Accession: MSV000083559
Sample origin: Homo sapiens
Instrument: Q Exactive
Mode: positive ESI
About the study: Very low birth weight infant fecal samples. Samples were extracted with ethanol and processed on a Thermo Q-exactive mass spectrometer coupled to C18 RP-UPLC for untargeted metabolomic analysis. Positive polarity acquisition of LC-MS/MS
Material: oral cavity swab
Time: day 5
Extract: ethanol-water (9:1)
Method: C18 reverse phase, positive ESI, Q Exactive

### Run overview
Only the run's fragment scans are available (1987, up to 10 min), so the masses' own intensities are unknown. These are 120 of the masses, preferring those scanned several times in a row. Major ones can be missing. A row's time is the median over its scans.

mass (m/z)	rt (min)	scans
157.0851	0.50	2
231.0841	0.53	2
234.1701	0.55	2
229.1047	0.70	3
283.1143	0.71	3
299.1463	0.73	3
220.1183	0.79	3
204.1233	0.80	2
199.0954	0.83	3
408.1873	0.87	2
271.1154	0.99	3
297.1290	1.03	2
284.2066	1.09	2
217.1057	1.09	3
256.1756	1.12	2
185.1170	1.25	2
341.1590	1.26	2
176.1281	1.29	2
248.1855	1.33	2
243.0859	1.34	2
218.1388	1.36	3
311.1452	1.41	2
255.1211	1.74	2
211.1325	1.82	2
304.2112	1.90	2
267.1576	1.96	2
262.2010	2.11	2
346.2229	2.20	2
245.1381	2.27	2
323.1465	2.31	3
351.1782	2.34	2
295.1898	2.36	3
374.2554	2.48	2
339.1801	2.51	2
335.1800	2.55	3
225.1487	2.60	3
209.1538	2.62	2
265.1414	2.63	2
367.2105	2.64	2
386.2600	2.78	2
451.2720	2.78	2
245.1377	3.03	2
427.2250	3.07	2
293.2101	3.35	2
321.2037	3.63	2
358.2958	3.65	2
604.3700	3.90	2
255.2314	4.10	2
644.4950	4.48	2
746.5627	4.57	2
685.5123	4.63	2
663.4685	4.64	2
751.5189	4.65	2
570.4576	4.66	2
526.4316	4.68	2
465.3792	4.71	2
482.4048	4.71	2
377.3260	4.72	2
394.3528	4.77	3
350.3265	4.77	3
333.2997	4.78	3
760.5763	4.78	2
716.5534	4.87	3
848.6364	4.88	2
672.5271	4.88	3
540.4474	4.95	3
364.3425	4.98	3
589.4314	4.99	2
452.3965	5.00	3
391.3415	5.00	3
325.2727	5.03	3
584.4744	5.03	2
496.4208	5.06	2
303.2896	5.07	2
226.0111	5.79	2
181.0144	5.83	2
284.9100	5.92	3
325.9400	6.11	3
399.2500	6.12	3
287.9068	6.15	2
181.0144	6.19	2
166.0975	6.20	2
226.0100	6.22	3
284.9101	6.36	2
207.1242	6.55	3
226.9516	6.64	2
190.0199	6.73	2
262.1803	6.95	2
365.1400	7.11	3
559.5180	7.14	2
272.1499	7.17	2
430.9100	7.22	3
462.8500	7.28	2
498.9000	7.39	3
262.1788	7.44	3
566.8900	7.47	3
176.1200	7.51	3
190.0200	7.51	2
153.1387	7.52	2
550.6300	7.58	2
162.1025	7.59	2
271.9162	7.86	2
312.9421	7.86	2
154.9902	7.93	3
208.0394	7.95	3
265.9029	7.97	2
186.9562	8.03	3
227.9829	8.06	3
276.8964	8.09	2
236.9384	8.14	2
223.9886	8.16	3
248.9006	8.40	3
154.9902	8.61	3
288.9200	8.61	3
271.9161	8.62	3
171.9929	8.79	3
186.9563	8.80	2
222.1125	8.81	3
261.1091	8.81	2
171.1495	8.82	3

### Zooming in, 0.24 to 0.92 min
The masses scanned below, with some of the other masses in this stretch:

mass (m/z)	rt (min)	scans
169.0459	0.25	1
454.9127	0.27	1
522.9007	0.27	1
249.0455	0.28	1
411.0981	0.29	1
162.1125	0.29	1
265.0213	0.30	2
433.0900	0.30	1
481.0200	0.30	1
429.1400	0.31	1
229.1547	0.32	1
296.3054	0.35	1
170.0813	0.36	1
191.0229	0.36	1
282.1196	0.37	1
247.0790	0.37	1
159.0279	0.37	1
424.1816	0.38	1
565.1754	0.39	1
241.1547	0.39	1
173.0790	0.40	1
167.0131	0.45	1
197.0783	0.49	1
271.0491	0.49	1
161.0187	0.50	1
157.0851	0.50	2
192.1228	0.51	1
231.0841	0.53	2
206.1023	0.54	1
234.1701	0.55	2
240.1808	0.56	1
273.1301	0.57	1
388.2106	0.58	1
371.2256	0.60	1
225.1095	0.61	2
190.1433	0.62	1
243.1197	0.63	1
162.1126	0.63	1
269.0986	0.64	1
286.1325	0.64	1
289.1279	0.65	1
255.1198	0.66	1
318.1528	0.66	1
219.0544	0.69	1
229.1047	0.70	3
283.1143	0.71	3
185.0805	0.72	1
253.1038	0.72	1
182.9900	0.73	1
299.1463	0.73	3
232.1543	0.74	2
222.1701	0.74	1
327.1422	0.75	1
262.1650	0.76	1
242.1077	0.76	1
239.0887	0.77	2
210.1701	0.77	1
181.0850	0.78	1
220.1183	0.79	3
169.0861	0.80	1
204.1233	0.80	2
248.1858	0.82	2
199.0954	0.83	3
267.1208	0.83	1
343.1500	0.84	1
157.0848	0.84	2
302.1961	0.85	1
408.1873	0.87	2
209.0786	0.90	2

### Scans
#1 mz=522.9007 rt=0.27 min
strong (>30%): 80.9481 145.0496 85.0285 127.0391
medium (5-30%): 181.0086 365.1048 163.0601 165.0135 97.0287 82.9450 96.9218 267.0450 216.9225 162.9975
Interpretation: Fragments with one fitting formula: 85.0285 C4H5O2+. Formula: undetermined. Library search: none.

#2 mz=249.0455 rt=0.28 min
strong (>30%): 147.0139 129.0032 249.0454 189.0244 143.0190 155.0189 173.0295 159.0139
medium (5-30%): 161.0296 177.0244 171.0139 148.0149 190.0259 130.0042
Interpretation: Losses from the precursor: C2H4O2 to 189.0244. Formula candidates: C6H9N4O7+, score 0.13. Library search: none.

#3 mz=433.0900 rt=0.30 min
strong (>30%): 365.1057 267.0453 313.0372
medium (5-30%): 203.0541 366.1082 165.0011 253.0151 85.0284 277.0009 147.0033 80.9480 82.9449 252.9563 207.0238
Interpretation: Fragments with one fitting formula: 85.0284 C4H5O2+. Formula: undetermined. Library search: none.

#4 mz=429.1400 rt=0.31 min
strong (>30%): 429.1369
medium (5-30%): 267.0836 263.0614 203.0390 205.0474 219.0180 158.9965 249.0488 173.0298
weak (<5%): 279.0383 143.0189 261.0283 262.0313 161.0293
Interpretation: Best ion formula, uncertain: C19H25O11+. A better scan would help confirm this.

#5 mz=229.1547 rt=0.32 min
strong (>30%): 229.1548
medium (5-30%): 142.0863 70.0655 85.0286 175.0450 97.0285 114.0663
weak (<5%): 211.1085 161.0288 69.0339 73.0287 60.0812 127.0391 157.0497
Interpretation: Best ion formula, uncertain: C11H21N2O3+. Estimated probability 0.59.
Peak assignments: 229.1548 precursor; 142.0863 C7H12NO2+ (loss of C4H9NO); 127.0391 C6H7O3+; 97.0285 C5H5O2+; 85.0286 C4H5O2+; 73.0287 C3H5O2+; 70.0655 C4H8N+; 69.0339 C4H5O+; 60.0812 C3H10N+

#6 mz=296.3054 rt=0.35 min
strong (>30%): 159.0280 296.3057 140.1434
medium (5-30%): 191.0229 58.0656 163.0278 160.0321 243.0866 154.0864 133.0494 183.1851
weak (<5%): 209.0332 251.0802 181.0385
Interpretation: Fragments with one fitting formula: 140.1434 C9H18N+, 58.0656 C3H8N+. Formula: undetermined. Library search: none.

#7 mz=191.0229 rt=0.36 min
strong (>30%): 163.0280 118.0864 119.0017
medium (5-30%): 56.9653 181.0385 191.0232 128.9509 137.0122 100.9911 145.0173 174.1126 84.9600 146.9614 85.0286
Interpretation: Probably not a sample metabolite as such: calcium adduct ion, CaC5H11O5+. Estimated probability 0.58.

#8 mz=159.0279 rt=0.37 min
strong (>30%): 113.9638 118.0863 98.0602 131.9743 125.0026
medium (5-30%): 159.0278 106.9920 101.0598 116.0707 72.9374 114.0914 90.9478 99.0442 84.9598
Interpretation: Formula: undetermined. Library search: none.

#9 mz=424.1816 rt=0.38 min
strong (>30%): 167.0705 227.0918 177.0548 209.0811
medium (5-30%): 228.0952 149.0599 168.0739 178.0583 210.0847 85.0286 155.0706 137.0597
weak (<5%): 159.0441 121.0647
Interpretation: Ion C17H30NO11+, likely [M+NH4]+ of C17H26O11; structure open. Estimated probability 0.99.
Candidates for C17H26O11 [M+NH4]+, with the chance of each: COc1cc(C(O)C(O)CO)cc(OC)c1OC1OC(CO)C(O)C(O)C1O 0.15; COc1cc(C(O)C(CO)OC2OC(CO)C(O)C(O)C2O)cc(OC)c1O 0.13; COc1cc(C(OC2OC(CO)C(O)C(O)C2O)C(O)CO)cc(OC)c1O 0.12; COc1cc(C(O)C(O)COC2OC(CO)C(O)C(O)C2O)cc(OC)c1O 0.03; other 0.57
Peak assignments: 227.0918 C11H15O5+; 209.0811 C11H13O4+; 177.0548 C10H9O3+; 167.0705 C9H11O3+; 159.0441 C10H7O2+; 155.0706 C8H11O3+; 149.0599 C9H9O2+; 137.0597 C8H9O2+; 85.0286 C4H5O2+

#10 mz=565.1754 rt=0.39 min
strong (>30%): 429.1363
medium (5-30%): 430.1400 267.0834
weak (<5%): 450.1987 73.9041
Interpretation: Best ion formula, uncertain: C21H34NaO16+. This ion alone may not settle the call. Estimated probability 0.70.
Peak assignments: 429.1363 C17H26NaO11+; 267.0834 C11H16NaO6+

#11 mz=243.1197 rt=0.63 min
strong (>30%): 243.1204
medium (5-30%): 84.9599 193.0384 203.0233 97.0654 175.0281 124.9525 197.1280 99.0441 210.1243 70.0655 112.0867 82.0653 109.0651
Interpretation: Formula: undetermined. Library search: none.

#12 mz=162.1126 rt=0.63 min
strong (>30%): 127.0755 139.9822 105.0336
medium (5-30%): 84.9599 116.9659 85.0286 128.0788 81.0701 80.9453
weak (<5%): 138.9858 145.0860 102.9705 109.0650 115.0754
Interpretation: Ion C7H16NO3+, likely [M+NH4]+ of C7H12O3; structure open. Some main peaks are unassigned, so the spectrum may be mixed.

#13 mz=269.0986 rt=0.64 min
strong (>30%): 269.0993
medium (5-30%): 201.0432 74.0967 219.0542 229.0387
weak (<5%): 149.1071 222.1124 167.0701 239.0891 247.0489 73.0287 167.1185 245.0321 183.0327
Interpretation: Ion C11H18NaO6+, likely [M+Na]+ of C11H18O6; structure open.

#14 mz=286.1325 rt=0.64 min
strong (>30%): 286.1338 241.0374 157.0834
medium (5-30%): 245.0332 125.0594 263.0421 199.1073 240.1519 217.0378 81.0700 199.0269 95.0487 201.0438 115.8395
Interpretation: Fragments with one fitting formula: 81.0700 C6H9+. Formula: undetermined. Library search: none.

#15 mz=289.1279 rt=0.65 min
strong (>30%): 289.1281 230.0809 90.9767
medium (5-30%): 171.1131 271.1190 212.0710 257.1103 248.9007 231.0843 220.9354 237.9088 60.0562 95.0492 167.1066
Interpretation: Best ion formula, uncertain: C14H17N4O3+. A better scan would help confirm this.

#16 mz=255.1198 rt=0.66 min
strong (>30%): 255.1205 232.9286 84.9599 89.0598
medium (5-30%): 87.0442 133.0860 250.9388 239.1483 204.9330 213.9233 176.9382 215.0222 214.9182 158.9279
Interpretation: Best ion formula, uncertain: C11H20NaO5+. A better scan would help confirm this.

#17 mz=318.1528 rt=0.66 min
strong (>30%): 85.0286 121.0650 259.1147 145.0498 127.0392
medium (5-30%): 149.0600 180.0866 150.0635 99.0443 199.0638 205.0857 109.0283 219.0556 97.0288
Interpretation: [M+NH4]+ of C14H20O7; a weak lead is Salidroside, OCC1OC(OCCc2ccc(O)cc2)C(O)C(O)C1O or something close to it. A better scan would help confirm this. Estimated probability 0.58.
Candidates for C14H20O7 [M+NH4]+, with the chance of each: Salidroside, OCC1OC(OCCc2ccc(O)cc2)C(O)C(O)C1O 0.30; OCCc1ccc(OC2OC(CO)C(O)C(O)C2O)cc1 0.08; other 0.62
Peak assignments: 205.0857 C12H13O3+; 180.0866 C6H14NO5+; 149.0600 C9H9O2+; 145.0498 C6H9O4+; 127.0392 C6H7O3+; 121.0650 C8H9O+; 109.0283 C6H5O2+; 99.0443 C5H7O2+; 97.0288 C5H5O2+; 85.0286 C4H5O2+

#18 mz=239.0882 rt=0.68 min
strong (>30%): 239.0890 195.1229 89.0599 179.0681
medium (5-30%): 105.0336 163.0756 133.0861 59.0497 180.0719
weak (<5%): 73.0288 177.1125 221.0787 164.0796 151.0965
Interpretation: Best ion formula, uncertain: C10H16NaO5+. A better scan would help confirm this. Estimated probability 0.64.
Peak assignments: 239.0890 precursor; 221.0787 C10H14NaO4+ (loss of H2O); 179.0681 C8H12NaO3+ (loss of C2H4O2); 163.0756 C10H11O2+; 151.0965 C6H15O4+ (loss of C4HNaO); 133.0861 C6H13O3+; 105.0336 C7H5O+; 89.0599 C4H9O2+; 73.0288 C3H5O2+; 59.0497 C3H7O+

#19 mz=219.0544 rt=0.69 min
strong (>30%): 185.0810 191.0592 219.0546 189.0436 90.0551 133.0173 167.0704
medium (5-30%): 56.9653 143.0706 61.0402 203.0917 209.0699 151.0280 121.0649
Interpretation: Probably not a sample metabolite as such: calcium adduct ion, CaC7H15O5+. A better scan would help confirm this. Estimated probability 0.95.

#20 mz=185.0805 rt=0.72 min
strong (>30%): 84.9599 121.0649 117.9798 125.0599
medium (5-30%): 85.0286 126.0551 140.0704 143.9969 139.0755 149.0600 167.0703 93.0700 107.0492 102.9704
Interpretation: Ion C9H13O4+, likely [M+H]+ of C9H12O4; structure open. Estimated probability 0.79.
Peak assignments: 167.0703 C9H11O3+ (loss of H2O); 149.0600 C9H9O2+ (loss of 2 H2O); 139.0755 C8H11O2+ (loss of CH2O2); 125.0599 C7H9O2+ (loss of C2H4O2); 121.0649 C8H9O+ (loss of CH2O2 + H2O); 107.0492 C7H7O+ (loss of C2H6O3); 93.0700 C7H9+ (loss of C2H4O4); 85.0286 C4H5O2+

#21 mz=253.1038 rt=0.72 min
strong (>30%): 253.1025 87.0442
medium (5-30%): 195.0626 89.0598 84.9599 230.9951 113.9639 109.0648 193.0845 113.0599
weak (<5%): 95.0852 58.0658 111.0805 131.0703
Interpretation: Fragments with one fitting formula: 95.0852 C7H11+, 89.0598 C4H9O2+, 87.0442 C4H7O2+, 58.0658 C3H8N+. Formula: undetermined. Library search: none.

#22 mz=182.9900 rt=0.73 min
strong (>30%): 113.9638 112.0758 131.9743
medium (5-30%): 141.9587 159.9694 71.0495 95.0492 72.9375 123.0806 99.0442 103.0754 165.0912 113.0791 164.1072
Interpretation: Reads as inorganic or metal-containing ion. A better scan would help confirm this. Estimated probability 0.78.

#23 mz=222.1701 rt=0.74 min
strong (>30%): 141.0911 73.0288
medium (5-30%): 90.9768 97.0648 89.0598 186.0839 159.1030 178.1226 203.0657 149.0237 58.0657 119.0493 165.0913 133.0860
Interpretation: Ion C10H24NO4+, likely [M+NH4]+ of C10H20O4; structure open. Estimated probability 0.77.
Peak assignments: 141.0911 C8H13O2+; 133.0860 C6H13O3+ (loss of C4H11NO); 97.0648 C6H9O+; 89.0598 C4H9O2+; 73.0288 C3H5O2+

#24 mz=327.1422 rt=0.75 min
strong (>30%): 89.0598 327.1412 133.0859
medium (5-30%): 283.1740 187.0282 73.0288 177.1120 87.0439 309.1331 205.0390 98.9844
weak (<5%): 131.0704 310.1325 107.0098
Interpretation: Best ion formula, uncertain: C14H24NaO7+. The call may need more than this one scan. Estimated probability 0.66.
Peak assignments: 327.1412 precursor; 177.1120 C8H17O4+; 133.0859 C6H13O3+; 89.0598 C4H9O2+; 87.0439 C4H7O2+; 73.0288 C3H5O2+

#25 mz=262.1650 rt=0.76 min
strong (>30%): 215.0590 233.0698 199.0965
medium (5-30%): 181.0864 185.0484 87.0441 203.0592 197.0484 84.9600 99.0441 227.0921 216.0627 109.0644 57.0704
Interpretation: Composition C12H24NO5+; not identified further. A better scan would help confirm this. Some main peaks are unassigned, so the spectrum may be mixed.

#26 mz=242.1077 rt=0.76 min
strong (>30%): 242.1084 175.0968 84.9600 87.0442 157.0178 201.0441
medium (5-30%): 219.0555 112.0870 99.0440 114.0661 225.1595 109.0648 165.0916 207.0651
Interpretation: Formula: undetermined. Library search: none.

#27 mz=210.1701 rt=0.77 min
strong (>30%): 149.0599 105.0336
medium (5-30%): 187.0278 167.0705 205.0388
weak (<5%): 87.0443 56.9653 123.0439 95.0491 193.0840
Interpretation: Best ion formula, uncertain: C9H24NO4+. The call may need more than this one scan. Some main peaks are unassigned, so the spectrum may be mixed.

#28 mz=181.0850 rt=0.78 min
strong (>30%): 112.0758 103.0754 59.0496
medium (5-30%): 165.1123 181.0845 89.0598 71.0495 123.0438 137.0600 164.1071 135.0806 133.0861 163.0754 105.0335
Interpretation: Composition C10H13O3+; not identified further. A better scan would help confirm this.

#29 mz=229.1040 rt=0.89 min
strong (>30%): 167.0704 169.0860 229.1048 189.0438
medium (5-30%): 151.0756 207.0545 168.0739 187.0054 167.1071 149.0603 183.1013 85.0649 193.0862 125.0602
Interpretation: Best ion formula, uncertain: C9H18NaO5+. A better scan would help confirm this.

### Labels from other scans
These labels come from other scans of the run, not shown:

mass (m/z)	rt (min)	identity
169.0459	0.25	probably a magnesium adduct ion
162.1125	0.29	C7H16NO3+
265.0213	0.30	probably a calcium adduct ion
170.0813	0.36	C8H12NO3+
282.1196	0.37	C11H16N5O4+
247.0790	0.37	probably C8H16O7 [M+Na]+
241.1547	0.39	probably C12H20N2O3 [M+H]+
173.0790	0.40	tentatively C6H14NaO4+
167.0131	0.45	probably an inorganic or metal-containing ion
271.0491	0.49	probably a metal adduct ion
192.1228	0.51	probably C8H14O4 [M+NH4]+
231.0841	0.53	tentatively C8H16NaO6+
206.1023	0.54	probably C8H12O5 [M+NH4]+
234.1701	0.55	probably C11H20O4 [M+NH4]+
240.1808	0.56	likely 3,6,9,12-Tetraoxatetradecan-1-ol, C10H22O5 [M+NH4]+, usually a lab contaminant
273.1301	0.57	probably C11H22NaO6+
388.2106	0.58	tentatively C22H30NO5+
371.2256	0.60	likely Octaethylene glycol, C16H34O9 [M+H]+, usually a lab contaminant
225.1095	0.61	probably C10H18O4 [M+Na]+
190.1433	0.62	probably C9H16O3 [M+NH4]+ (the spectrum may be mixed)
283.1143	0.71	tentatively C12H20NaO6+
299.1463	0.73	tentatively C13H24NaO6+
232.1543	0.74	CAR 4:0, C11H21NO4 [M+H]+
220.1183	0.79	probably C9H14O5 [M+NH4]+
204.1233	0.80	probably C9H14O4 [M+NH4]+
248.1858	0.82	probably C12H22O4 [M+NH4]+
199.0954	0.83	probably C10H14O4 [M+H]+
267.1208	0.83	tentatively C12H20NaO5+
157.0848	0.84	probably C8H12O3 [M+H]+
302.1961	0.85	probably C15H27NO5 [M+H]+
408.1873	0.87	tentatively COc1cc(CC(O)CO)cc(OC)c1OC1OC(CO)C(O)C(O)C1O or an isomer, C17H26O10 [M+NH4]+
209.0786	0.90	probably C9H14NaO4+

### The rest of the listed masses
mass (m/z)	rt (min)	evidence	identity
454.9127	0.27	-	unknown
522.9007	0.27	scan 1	unknown
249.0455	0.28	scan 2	unknown
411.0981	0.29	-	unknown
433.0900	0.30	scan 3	unknown
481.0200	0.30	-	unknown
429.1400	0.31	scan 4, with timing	tentatively C19H25O11+, though it may just be [M+Na]+ of the molecule that gives 424.1816 (C17H26O11)
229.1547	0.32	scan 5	tentatively C11H21N2O3+
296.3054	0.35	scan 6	unknown
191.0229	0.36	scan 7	probably a calcium adduct ion
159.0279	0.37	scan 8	unknown
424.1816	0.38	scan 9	probably C17H26O11 [M+NH4]+
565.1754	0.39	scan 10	tentatively C21H34NaO16+
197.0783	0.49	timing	probably [M+Na]+ of the molecule that gives 192.1228 (C8H14O4)
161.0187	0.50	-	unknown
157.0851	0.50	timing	probably [M+H-H2O]+ of the molecule that gives 192.1228 (C8H14O4)
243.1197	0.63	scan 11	unknown
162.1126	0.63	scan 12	probably C7H12O3 [M+NH4]+ (the spectrum may be mixed)
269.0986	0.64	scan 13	probably C11H18O6 [M+Na]+
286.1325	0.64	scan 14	unknown
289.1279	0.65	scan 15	tentatively C14H17N4O3+
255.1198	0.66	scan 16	tentatively C11H20NaO5+
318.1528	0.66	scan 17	tentatively Salidroside or an isomer, C14H20O7 [M+NH4]+
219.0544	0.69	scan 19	probably a calcium adduct ion
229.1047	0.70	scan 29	tentatively C9H18NaO5+
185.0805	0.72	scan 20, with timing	probably [M+H-H2O]+ of the molecule that gives 220.1183 (C9H14O5)
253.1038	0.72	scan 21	unknown
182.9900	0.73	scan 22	probably an inorganic or metal-containing ion
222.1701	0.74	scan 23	probably C10H20O4 [M+NH4]+
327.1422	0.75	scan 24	tentatively C14H24NaO7+
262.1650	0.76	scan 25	probably C12H24NO5+ (the spectrum may be mixed)
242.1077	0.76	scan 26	unknown
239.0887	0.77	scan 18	tentatively C10H16NaO5+
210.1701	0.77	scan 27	tentatively C9H24NO4+ (the spectrum may be mixed)
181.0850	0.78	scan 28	probably C10H13O3+
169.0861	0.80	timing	probably [M+H-H2O]+ of the molecule that gives 204.1233 (C9H14O4)
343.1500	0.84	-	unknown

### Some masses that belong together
- At 0.51 min, 3 masses probably come from one molecule, C8H14O4: 192.1228 [M+NH4]+, 197.0783 [M+Na]+ and 157.0851 [M+H-H2O]+.
- At 0.79 min, 2 masses probably come from one molecule, C9H14O5: 220.1183 [M+NH4]+ and 185.0805 [M+H-H2O]+.
- At 0.80 min, 2 masses probably come from one molecule, C9H14O4: 204.1233 [M+NH4]+ and 169.0861 [M+H-H2O]+.